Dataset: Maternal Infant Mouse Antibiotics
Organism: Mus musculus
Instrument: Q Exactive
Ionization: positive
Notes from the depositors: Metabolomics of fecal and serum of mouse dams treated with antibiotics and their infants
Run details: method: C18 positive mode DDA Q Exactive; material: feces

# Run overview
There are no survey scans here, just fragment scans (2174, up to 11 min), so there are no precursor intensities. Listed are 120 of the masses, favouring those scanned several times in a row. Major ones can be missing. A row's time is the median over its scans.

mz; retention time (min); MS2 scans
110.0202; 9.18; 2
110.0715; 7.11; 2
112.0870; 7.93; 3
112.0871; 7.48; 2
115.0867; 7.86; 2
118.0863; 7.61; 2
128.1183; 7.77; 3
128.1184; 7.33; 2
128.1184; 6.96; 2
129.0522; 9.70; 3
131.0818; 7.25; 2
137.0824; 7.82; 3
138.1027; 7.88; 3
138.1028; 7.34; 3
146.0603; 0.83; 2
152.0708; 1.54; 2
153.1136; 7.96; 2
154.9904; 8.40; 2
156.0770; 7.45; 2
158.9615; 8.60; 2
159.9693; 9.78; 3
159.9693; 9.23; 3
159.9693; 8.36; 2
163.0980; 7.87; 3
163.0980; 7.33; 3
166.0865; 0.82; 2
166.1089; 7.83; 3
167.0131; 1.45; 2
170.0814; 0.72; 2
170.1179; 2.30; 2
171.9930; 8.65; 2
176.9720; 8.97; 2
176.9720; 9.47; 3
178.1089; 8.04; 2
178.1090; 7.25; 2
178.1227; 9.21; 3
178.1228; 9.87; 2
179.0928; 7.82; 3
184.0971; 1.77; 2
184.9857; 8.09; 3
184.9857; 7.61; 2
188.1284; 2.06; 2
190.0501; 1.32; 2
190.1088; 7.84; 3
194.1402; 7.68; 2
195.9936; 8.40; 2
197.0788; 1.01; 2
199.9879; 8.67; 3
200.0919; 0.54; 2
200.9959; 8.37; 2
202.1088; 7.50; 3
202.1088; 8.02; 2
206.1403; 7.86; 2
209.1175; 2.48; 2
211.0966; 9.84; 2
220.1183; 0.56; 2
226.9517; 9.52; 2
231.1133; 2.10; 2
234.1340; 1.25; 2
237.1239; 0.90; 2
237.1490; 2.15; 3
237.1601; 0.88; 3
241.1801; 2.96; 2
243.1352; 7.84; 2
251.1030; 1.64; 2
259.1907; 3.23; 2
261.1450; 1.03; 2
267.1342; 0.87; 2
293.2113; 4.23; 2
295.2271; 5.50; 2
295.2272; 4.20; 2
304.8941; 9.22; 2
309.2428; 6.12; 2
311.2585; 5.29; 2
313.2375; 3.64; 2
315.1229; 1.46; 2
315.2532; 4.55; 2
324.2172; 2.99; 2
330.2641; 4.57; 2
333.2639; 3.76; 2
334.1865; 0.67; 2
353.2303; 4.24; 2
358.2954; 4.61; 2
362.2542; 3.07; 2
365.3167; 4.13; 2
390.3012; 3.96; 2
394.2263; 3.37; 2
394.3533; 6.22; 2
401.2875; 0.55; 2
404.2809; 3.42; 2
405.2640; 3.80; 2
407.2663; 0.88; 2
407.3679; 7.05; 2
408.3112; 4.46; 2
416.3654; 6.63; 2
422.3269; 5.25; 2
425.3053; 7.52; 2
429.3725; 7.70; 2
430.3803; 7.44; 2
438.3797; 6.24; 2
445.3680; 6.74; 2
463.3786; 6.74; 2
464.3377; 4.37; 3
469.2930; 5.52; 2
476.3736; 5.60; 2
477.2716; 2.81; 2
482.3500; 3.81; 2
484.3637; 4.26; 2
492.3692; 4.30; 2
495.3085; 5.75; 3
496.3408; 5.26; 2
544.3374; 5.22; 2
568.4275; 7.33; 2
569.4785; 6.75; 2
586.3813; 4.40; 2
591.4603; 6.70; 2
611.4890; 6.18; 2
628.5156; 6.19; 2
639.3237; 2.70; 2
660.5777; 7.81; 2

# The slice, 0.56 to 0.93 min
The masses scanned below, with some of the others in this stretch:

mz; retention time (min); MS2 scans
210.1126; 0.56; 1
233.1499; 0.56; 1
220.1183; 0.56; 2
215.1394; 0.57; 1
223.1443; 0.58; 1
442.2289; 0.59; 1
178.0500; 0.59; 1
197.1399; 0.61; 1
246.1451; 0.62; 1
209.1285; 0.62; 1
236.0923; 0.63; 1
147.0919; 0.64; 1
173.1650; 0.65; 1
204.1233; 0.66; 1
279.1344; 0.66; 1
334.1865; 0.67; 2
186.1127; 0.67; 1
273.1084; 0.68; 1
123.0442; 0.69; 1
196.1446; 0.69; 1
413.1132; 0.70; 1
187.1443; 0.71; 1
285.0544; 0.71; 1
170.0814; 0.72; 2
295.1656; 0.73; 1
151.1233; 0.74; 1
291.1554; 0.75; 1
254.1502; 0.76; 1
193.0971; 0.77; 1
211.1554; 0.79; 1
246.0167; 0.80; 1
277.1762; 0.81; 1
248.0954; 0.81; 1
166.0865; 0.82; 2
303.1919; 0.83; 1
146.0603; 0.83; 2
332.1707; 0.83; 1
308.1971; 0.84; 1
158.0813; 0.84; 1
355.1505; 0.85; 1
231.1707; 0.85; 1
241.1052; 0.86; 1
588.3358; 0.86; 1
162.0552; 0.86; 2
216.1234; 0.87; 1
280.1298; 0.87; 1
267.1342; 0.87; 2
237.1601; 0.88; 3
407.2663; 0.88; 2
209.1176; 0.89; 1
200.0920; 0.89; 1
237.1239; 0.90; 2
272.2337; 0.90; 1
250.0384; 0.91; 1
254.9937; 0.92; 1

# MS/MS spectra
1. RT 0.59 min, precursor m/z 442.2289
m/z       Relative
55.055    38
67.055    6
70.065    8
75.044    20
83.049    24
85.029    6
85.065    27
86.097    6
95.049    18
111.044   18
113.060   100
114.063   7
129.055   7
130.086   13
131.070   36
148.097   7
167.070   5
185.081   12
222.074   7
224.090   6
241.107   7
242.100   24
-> Ion C18H36NO11+, likely [M+NH4]+ of C18H32O11; structure open. Likely class: Organooxygen compounds.
Peak assignments: 241.107: C12H17O5+; 185.081: C9H13O4+; 167.070: C9H11O3+; 131.070: C6H11O3+; 129.055: C6H9O3+; 113.060: C6H9O2+; 111.044: C6H7O2+; 95.049: C6H7O+; 85.065: C5H9O+; 85.029: C4H5O2+; 83.049: C5H7O+; 75.044: C3H7O2+; 67.055: C5H7+; 55.055: C4H7+

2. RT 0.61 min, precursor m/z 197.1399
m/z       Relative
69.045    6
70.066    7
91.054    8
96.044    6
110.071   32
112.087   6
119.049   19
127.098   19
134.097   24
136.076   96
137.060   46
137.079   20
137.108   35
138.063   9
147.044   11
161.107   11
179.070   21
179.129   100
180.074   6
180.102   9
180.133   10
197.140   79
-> Ion C9H17N4O+, likely [M+H]+ of C9H16N4O; structure open.
Peak assignments: 197.140: precursor; 179.129: C9H15N4+ (H2O lost); 137.108: C8H13N2+ (CH4N2O lost); 136.076: C8H10NO+ (CH7N3 lost); 127.098: C5H11N4+ (C4H6O lost); 112.087: C5H10N3+ (C4H7NO lost); 110.071: C5H8N3+ (C4H9NO lost); 96.044: C5H6NO+; 91.054: C7H7+; 70.066: C4H8N+; 69.045: C3H5N2+

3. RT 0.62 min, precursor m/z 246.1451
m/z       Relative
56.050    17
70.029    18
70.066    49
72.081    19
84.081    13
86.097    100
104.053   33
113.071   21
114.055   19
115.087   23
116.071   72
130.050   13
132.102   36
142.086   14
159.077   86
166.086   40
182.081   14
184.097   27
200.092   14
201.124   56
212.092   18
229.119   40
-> Ion C10H20N3O4+, likely [M+H]+ of C10H19N3O4; structure open. Likely class: Carboxylic acids and derivatives.
Peak assignments: 229.119: C10H17N2O4+ (NH3 lost); 201.124: C9H17N2O3+ (CH3NO lost); 200.092: C9H14NO4+ (CH6N2 lost); 184.097: C9H14NO3+ (CH6N2O lost); 182.081: C9H12NO3+; 166.086: C9H12NO2+; 159.077: C6H11N2O3+ (C4H9NO lost); 142.086: C7H12NO2+; 132.102: C6H14NO2+; 130.050: C5H8NO3+; 116.071: C5H10NO2+; 115.087: C5H11N2O+; 114.055: C5H8NO2+; 113.071: C5H9N2O+; 86.097: C5H12N+; 84.081: C5H10N+; 72.081: C4H10N+; 70.066: C4H8N+; 70.029: C3H4NO+; 56.050: C3H6N+

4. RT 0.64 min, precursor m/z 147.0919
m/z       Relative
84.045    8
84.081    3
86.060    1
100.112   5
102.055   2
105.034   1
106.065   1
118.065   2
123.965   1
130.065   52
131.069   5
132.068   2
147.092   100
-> Ion C9H11N2+, likely [M+H]+ of C9H10N2; structure open.
Chance of each structure for C9H10N2 [M+H]+: 0.24 (1H-Indol-3-yl)methanamine, NCc1c[nH]c2ccccc12; 0.76 none of these
Peak assignments: 147.092: precursor; 130.065: C9H8N+ (NH3 lost)

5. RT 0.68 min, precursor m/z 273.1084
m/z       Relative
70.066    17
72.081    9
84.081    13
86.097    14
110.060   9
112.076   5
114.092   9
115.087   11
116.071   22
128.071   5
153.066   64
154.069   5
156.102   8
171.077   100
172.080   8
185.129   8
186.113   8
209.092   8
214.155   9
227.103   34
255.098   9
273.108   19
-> Ion C11H17N2O6+, likely [M+H]+ of C11H16N2O6; structure open.
Peak assignments: 273.108: precursor; 255.098: C11H15N2O5+ (H2O lost); 227.103: C10H15N2O4+ (CH2O2 lost); 209.092: C10H13N2O3+ (CH2O2 + H2O lost); 186.113: C9H16NO3+ (C2HNO3 lost); 185.129: C9H17N2O2+ (C2O4 lost); 171.077: C7H11N2O3+; 156.102: C8H14NO2+; 153.066: C7H9N2O2+; 128.071: C6H10NO2+; 116.071: C5H10NO2+; 115.087: C5H11N2O+; 114.092: C6H12NO+; 112.076: C6H10NO+; 110.060: C6H8NO+; 86.097: C5H12N+; 84.081: C5H10N+; 72.081: C4H10N+; 70.066: C4H8N+

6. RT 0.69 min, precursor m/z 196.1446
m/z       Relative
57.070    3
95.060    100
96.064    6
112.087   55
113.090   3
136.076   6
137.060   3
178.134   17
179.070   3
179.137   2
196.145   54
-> Ion C10H18N3O+, likely [M+H]+ of C10H17N3O; structure open. Likely class: Fatty Acyls.
Peak assignments: 196.145: precursor; 178.134: C10H16N3+ (H2O lost); 136.076: C8H10NO+ (C2H8N2 lost); 112.087: C5H10N3+ (C5H8O lost); 95.060: C5H7N2+

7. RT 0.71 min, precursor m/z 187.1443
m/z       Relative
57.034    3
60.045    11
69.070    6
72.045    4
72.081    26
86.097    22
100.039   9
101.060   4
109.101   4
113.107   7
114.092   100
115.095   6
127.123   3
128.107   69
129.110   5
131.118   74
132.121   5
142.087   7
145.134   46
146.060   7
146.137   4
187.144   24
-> The ion is C9H19N2O2+. Likely class: Carboxylic acids and derivatives.
Peak assignments: 187.144: precursor; 145.134: C7H17N2O+ (C2H2O lost); 142.087: C7H12NO2+ (C2H7N lost); 131.118: C6H15N2O+ (C3H4O lost); 128.107: C7H14NO+ (C2H5NO lost); 114.092: C6H12NO+ (C3H7NO lost); 113.107: C6H13N2+ (C3H6O2 lost); 100.039: C4H6NO2+ (C5H13N lost); 86.097: C5H12N+; 72.081: C4H10N+; 72.045: C3H6NO+; 69.070: C5H9+; 60.045: C2H6NO+

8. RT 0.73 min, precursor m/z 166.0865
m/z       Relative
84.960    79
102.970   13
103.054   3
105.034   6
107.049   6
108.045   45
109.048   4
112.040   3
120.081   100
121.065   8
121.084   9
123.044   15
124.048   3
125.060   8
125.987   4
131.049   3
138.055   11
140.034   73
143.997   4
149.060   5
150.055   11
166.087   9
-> Ion C9H12NO2+, likely [M+H]+ of C9H11NO2; structure open.
Chance of each structure: 0.16 Cinnamic acid, O=C(O)C=Cc1ccccc1 as [M+NH4]+; 0.03 Phenylalanine, NC(Cc1ccccc1)C(=O)O as [M+H]+; 0.81 none of these
Peak assignments: 166.087: precursor; 150.055: C8H8NO2+ (CH4 lost); 149.060: C9H9O2+ (NH3 lost); 138.055: C7H8NO2+ (C2H4 lost); 125.060: C7H9O2+ (C2H3N lost); 123.044: C7H7O2+ (C2H5N lost); 121.065: C8H9O+ (CH3NO lost); 120.081: C8H10N+ (CH2O2 lost); 108.045: C6H6NO+ (C3H6O lost); 107.049: C7H7O+ (C2H5NO lost); 105.034: C7H5O+ (C2H7NO lost)

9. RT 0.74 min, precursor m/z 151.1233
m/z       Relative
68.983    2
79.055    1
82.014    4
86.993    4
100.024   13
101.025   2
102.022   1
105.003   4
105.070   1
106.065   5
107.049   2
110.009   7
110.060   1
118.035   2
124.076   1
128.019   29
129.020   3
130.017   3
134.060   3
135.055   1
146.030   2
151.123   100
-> Ion formula probably C9H15N2+. This ion alone may not settle the call.

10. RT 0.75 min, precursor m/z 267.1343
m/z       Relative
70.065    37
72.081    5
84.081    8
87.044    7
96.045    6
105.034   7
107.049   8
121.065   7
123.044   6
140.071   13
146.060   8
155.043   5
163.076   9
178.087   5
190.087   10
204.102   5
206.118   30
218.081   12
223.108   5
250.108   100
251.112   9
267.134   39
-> The ion is C13H19N2O4+.
Chance of each structure for C13H18N2O4 [M+H]+: 0.24 2-(4-aminobutanoylamino)-3-(4-hydroxyphenyl)propanoic acid, NCCCC(=O)NC(Cc1ccc(O)cc1)C(=O)O; 0.04 H-Thr-Phe-OH, CC(O)C(N)C(=O)NC(Cc1ccccc1)C(=O)O; 0.72 none of these
Peak assignments: 267.134: precursor; 250.108: C13H16NO4+ (NH3 lost); 223.108: C11H15N2O3+ (C2H4O lost); 218.081: C12H12NO3+; 206.118: C12H16NO2+ (CH3NO2 lost); 204.102: C12H14NO2+ (CH5NO2 lost); 190.087: C11H12NO2+ (C2H7NO2 lost); 178.087: C10H12NO2+ (C3H7NO2 lost); 163.076: C10H11O2+; 146.060: C9H8NO+; 140.071: C7H10NO2+; 123.044: C7H7O2+; 121.065: C8H9O+; 107.049: C7H7O+; 105.034: C7H5O+; 96.045: C5H6NO+; 87.044: C4H7O2+; 84.081: C5H10N+; 72.081: C4H10N+; 70.065: C4H8N+

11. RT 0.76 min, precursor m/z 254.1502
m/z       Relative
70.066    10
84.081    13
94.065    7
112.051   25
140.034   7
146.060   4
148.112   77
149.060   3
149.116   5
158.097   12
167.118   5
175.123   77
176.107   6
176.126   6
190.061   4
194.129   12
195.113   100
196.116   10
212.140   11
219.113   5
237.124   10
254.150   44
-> Ion formula probably C12H20N3O3+.
Peak assignments: 254.150: precursor; 237.124: C12H17N2O3+ (NH3 lost); 219.113: C12H15N2O2+ (H2O + NH3 lost); 212.140: C10H18N3O2+ (C2H2O lost); 195.113: C10H15N2O2+ (C2H5NO lost); 194.129: C10H16N3O+ (C2H4O2 lost); 176.107: C11H14NO+ (CH6N2O2 lost); 175.123: C11H15N2+ (CH5NO3 lost); 167.118: C9H15N2O+ (C3H5NO2 lost); 158.097: C11H12N+; 148.112: C10H14N+; 140.034: C6H6NO3+; 112.051: C4H6N3O+; 94.065: C6H8N+; 84.081: C5H10N+; 70.066: C4H8N+

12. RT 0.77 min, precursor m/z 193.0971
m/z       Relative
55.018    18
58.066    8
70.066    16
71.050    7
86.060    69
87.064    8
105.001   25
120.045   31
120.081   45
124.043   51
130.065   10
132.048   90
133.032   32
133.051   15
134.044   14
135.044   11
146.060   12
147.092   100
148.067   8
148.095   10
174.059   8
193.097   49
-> The ion is C10H13N2O2+.
Peak assignments: 193.097: precursor; 147.092: C9H11N2+ (CH2O2 lost); 146.060: C9H8NO+ (CH5NO lost); 135.044: C8H7O2+ (C2H6N2 lost); 130.065: C9H8N+ (CH5NO2 lost); 120.081: C8H10N+ (C2H3NO2 lost); 120.045: C7H6NO+ (C3H7NO lost); 86.060: C4H8NO+; 71.050: C4H7O+; 70.066: C4H8N+; 58.066: C3H8N+; 55.018: C3H3O+

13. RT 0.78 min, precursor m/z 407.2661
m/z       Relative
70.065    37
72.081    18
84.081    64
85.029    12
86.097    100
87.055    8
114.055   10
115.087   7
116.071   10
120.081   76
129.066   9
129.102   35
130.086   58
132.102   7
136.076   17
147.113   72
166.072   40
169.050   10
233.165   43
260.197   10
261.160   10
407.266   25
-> Ion C21H35N4O4+, likely [M+H]+ of C21H34N4O4; structure open. Likely class: Polypeptides.
Chance of each structure for C21H34N4O4 [M+H]+: 0.19 phenylalanylleucyllysine, CC(C)CC(NC(=O)C(N)Cc1ccccc1)C(=O)NC(CCCCN)C(=O)O; 0.13 FIK, CCC(C)C(NC(=O)C(N)Cc1ccccc1)C(=O)NC(CCCCN)C(=O)O; 0.03 leucylphenylalanyllysine, CC(C)CC(N)C(=O)NC(Cc1ccccc1)C(=O)NC(CCCCN)C(=O)O; 0.65 none of these
Peak assignments: 407.266: precursor; 261.160: C15H21N2O2+; 260.197: C12H26N3O3+; 233.165: C14H21N2O+; 169.050: C8H9O4+; 147.113: C6H15N2O2+; 136.076: C8H10NO+; 132.102: C6H14NO2+; 130.086: C6H12NO2+; 129.102: C6H13N2O+; 129.066: C5H9N2O2+; 120.081: C8H10N+; 116.071: C5H10NO2+; 115.087: C5H11N2O+; 114.055: C5H8NO2+; 87.055: C3H7N2O+; 86.097: C5H12N+; 85.029: C4H5O2+; 84.081: C5H10N+; 72.081: C4H10N+; 70.065: C4H8N+

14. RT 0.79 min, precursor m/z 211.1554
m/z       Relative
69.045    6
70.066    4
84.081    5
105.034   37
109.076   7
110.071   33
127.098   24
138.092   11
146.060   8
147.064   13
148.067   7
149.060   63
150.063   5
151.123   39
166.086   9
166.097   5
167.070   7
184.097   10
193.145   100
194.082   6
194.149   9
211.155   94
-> Ion formula probably C10H19N4O+.
Peak assignments: 211.155: precursor; 193.145: C10H17N4+ (H2O lost); 166.097: C8H12N3O+ (C2H7N lost); 151.123: C9H15N2+ (CH4N2O lost); 138.092: C8H12NO+ (C2H7N3 lost); 127.098: C5H11N4+ (C5H8O lost); 110.071: C5H8N3+; 109.076: C6H9N2+; 105.034: C7H5O+; 84.081: C5H10N+; 70.066: C4H8N+; 69.045: C3H5N2+

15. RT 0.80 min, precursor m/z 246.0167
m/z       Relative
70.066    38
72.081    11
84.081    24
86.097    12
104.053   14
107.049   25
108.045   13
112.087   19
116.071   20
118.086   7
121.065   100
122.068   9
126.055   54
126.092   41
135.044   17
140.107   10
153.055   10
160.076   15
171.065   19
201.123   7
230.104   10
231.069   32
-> Low-mass fragments fit 153.055 C8H9O3+, 126.055 C6H8NO2+, 108.045 C6H6NO+, 107.049 C7H7O+, 70.066 C4H8N+.

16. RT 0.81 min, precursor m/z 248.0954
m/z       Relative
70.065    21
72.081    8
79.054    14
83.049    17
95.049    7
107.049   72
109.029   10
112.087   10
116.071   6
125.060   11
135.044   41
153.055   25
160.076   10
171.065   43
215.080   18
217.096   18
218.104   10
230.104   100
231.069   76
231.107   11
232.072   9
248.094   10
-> The ion is C10H18NO4S+.
Peak assignments: 248.094: precursor; 231.069: C10H15O4S+ (NH3 lost); 171.065: C8H11O4+ (C2H7NS lost); 160.076: C10H10NO+; 153.055: C8H9O3+; 135.044: C8H7O2+; 125.060: C7H9O2+; 109.029: C6H5O2+; 107.049: C7H7O+; 95.049: C6H7O+; 83.049: C5H7O+; 79.054: C6H7+

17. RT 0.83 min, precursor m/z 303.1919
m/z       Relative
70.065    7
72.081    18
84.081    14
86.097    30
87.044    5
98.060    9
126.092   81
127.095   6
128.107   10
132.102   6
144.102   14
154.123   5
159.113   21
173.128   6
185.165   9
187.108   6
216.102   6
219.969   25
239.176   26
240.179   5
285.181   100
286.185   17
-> Ion C14H27N2O5+, likely [M+H]+ of C14H26N2O5; structure open. Likely class: Carboxylic acids and derivatives.
Peak assignments: 285.181: C14H25N2O4+ (H2O lost); 239.176: C13H23N2O2+ (CH2O2 + H2O lost); 187.108: C8H15N2O3+; 185.165: C10H21N2O+; 173.128: C8H17N2O2+; 159.113: C7H15N2O2+; 154.123: C9H16NO+; 144.102: C7H14NO2+; 132.102: C6H14NO2+; 128.107: C7H14NO+; 126.092: C7H12NO+; 98.060: C5H8NO+; 87.044: C4H7O2+; 86.097: C5H12N+; 84.081: C5H10N+; 72.081: C4H10N+; 70.065: C4H8N+

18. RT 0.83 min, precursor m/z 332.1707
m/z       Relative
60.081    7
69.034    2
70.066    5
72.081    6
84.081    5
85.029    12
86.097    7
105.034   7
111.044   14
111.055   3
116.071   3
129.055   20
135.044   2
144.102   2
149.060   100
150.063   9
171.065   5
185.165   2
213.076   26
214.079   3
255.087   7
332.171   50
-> The ion is C15H26NO7+. Likely class: Fatty Acyls.
Peak assignments: 332.171: precursor; 255.087: C12H15O6+; 213.076: C10H13O5+; 171.065: C8H11O4+; 149.060: C9H9O2+; 129.055: C6H9O3+; 111.044: C6H7O2+; 105.034: C7H5O+; 86.097: C5H12N+; 85.029: C4H5O2+; 84.081: C5H10N+; 72.081: C4H10N+; 70.066: C4H8N+; 60.081: C3H10N+

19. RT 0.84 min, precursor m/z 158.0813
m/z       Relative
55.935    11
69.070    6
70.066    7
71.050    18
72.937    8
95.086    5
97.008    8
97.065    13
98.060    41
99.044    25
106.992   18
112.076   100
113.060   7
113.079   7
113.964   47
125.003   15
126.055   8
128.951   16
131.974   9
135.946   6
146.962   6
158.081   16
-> Ion C7H12NO3+, likely [M+H]+ of C7H11NO3; structure open.
Peak assignments: 158.081: precursor; 126.055: C6H8NO2+ (CH4O lost); 113.060: C6H9O2+ (CH3NO lost); 112.076: C6H10NO+ (CH2O2 lost); 99.044: C5H7O2+ (C2H5NO lost); 98.060: C5H8NO+ (C2H4O2 lost); 97.065: C6H9O+ (CH3NO2 lost); 71.050: C4H7O+ (C3H5NO2 lost); 70.066: C4H8N+ (C3H4O3 lost); 69.070: C5H9+ (C2H3NO3 lost)

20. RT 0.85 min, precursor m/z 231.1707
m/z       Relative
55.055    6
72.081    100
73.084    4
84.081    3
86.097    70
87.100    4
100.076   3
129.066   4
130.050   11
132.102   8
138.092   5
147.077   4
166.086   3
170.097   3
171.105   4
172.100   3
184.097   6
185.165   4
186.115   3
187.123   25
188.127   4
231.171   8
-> C11H22N2O3, [M+H]+: ValylIsoleucine or an isomer (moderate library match). CC(C)C(N)C(=O)NC(C(=O)O)C(C)CC. Belongs to Organic acids and derivatives / Carboxylic acids and derivatives.
Peak assignments: 231.171: precursor; 185.165: C10H21N2O+ (CH2O2 lost); 132.102: C6H14NO2+ (C5H9NO lost); 86.097: C5H12N+; 84.081: C5H10N+; 72.081: C4H10N+; 55.055: C4H7+

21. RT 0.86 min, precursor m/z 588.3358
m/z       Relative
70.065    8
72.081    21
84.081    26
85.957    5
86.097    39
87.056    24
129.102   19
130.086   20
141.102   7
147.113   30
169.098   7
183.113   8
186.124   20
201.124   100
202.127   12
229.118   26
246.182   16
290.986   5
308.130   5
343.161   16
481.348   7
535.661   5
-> Ion C25H46N7O9+, likely [M+H]+ of C25H45N7O9; structure open. Likely class: Carboxylic acids and derivatives.
Peak assignments: 343.161: C14H23N4O6+; 308.130: C19H18NO3+; 246.182: C11H24N3O3+; 229.118: C10H17N2O4+; 201.124: C9H17N2O3+; 186.124: C8H16N3O2+; 183.113: C9H15N2O2+; 169.098: C8H13N2O2+; 147.113: C6H15N2O2+; 141.102: C7H13N2O+; 130.086: C6H12NO2+; 129.102: C6H13N2O+; 87.056: C3H7N2O+; 86.097: C5H12N+; 84.081: C5H10N+; 72.081: C4H10N+; 70.065: C4H8N+

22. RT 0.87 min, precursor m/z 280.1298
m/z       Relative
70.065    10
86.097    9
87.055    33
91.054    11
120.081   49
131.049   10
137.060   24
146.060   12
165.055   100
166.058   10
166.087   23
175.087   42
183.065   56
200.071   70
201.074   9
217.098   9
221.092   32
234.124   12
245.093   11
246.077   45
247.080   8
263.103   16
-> Tentatively asparaginyl-phenylalanine, NC(=O)CC(N)C(=O)NC(Cc1ccccc1)C(=O)O or a related isomer (C13H17N3O4, [M+H]+). Likely class: Carboxylic acids and derivatives.
Peak assignments: 263.103: C13H15N2O4+ (NH3 lost); 245.093: C13H13N2O3+ (H2O + NH3 lost); 234.124: C12H16N3O2+ (CH2O2 lost); 221.092: C11H13N2O3+ (C2H5NO lost); 217.098: C12H13N2O2+ (CH5NO2 lost); 200.071: C12H10NO2+; 183.065: C9H11O4+ (C4H7N3 lost); 175.087: C10H11N2O+; 166.087: C9H12NO2+; 165.055: C9H9O3+; 146.060: C9H8NO+; 137.060: C8H9O2+; 131.049: C9H7O+; 120.081: C8H10N+; 91.054: C7H7+; 87.055: C3H7N2O+; 86.097: C5H12N+; 70.065: C4H8N+

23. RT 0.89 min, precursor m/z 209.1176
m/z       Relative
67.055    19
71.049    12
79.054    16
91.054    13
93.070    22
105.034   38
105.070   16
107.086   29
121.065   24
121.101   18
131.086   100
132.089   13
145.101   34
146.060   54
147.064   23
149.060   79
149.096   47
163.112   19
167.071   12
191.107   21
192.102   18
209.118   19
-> Ion C12H17O3+, likely [M+H]+ of C12H16O3; structure open.
Chance of each structure for C12H16O3 [M+H]+: 0.07 2-[4-oxo-5-[(Z)-pent-2-enyl]cyclopent-2-en-1-yl]acetic acid, CCC=CCC1C(=O)C=CC1CC(=O)O; 0.04 O=C1CC2CCC(=O)C2CC=CCCO1; 0.89 none of these
Peak assignments: 209.118: precursor; 191.107: C12H15O2+ (H2O lost); 167.071: C9H11O3+ (C3H6 lost); 163.112: C11H15O+ (CH2O2 lost); 149.096: C10H13O+ (C2H4O2 lost); 149.060: C9H9O2+ (C3H8O lost); 145.101: C11H13+ (CH2O2 + H2O lost); 131.086: C10H11+ (C2H6O3 lost); 121.065: C8H9O+ (C4H8O2 lost); 107.086: C8H11+; 105.070: C8H9+; 105.034: C7H5O+; 93.070: C7H9+; 91.054: C7H7+; 79.054: C6H7+; 71.049: C4H7O+; 67.055: C5H7+

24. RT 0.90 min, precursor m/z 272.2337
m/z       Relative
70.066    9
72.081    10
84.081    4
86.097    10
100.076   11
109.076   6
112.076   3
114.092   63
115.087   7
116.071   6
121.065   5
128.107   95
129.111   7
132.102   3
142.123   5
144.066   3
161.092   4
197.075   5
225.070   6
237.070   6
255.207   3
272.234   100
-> The ion is C14H30N3O2+.
Peak assignments: 272.234: precursor; 142.123: C8H16NO+; 128.107: C7H14NO+; 121.065: C8H9O+; 116.071: C5H10NO2+; 115.087: C5H11N2O+; 114.092: C6H12NO+; 109.076: C6H9N2+; 100.076: C5H10NO+; 86.097: C5H12N+; 72.081: C4H10N+; 70.066: C4H8N+

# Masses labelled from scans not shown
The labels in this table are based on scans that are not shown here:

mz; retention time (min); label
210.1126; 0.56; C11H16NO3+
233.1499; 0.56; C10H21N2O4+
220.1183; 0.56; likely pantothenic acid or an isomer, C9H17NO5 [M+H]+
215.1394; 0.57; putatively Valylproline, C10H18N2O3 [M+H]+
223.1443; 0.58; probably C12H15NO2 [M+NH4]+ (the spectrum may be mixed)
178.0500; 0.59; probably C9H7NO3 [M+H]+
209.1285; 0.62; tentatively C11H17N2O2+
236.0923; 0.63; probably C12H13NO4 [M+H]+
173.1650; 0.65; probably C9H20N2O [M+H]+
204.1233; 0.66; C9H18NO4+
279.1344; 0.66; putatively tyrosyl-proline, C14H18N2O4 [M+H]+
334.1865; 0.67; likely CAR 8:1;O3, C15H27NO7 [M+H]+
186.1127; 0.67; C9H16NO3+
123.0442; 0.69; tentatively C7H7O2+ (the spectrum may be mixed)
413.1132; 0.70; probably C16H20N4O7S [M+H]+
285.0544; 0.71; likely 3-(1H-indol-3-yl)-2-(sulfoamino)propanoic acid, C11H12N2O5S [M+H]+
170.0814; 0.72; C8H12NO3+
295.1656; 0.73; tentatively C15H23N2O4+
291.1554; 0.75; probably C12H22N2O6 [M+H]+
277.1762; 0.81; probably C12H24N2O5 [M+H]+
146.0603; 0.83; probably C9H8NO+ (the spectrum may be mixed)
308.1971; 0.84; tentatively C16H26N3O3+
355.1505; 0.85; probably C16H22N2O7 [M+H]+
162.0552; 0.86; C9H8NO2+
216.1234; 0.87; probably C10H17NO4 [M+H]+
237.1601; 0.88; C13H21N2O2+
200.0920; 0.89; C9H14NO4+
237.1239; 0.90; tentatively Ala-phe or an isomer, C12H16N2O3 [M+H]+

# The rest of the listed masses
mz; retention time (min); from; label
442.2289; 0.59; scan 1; probably C18H32O11 [M+NH4]+
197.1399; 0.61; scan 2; probably C9H16N4O [M+H]+
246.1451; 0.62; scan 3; probably C10H19N3O4 [M+H]+
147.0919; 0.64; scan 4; probably C9H10N2 [M+H]+
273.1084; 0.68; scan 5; probably C11H16N2O6 [M+H]+
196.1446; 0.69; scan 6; probably C10H17N3O [M+H]+
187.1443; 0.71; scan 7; C9H19N2O2+
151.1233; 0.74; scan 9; tentatively C9H15N2+
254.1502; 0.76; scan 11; tentatively C12H20N3O3+
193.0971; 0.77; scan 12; C10H13N2O2+
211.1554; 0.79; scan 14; tentatively C10H19N4O+
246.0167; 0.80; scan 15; unlabelled
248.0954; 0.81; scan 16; C10H18NO4S+
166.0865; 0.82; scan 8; probably C9H11NO2 [M+H]+
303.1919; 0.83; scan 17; probably C14H26N2O5 [M+H]+
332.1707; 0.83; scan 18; C15H26NO7+
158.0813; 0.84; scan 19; probably C7H11NO3 [M+H]+
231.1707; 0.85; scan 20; tentatively ValylIsoleucine or an isomer, C11H22N2O3 [M+H]+
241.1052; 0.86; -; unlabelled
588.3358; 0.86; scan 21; probably C25H45N7O9 [M+H]+
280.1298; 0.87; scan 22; tentatively asparaginyl-phenylalanine or an isomer, C13H17N3O4 [M+H]+
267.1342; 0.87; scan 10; C13H19N2O4+
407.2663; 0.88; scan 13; probably C21H34N4O4 [M+H]+
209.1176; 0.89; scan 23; probably C12H16O3 [M+H]+
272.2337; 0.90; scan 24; C14H30N3O2+
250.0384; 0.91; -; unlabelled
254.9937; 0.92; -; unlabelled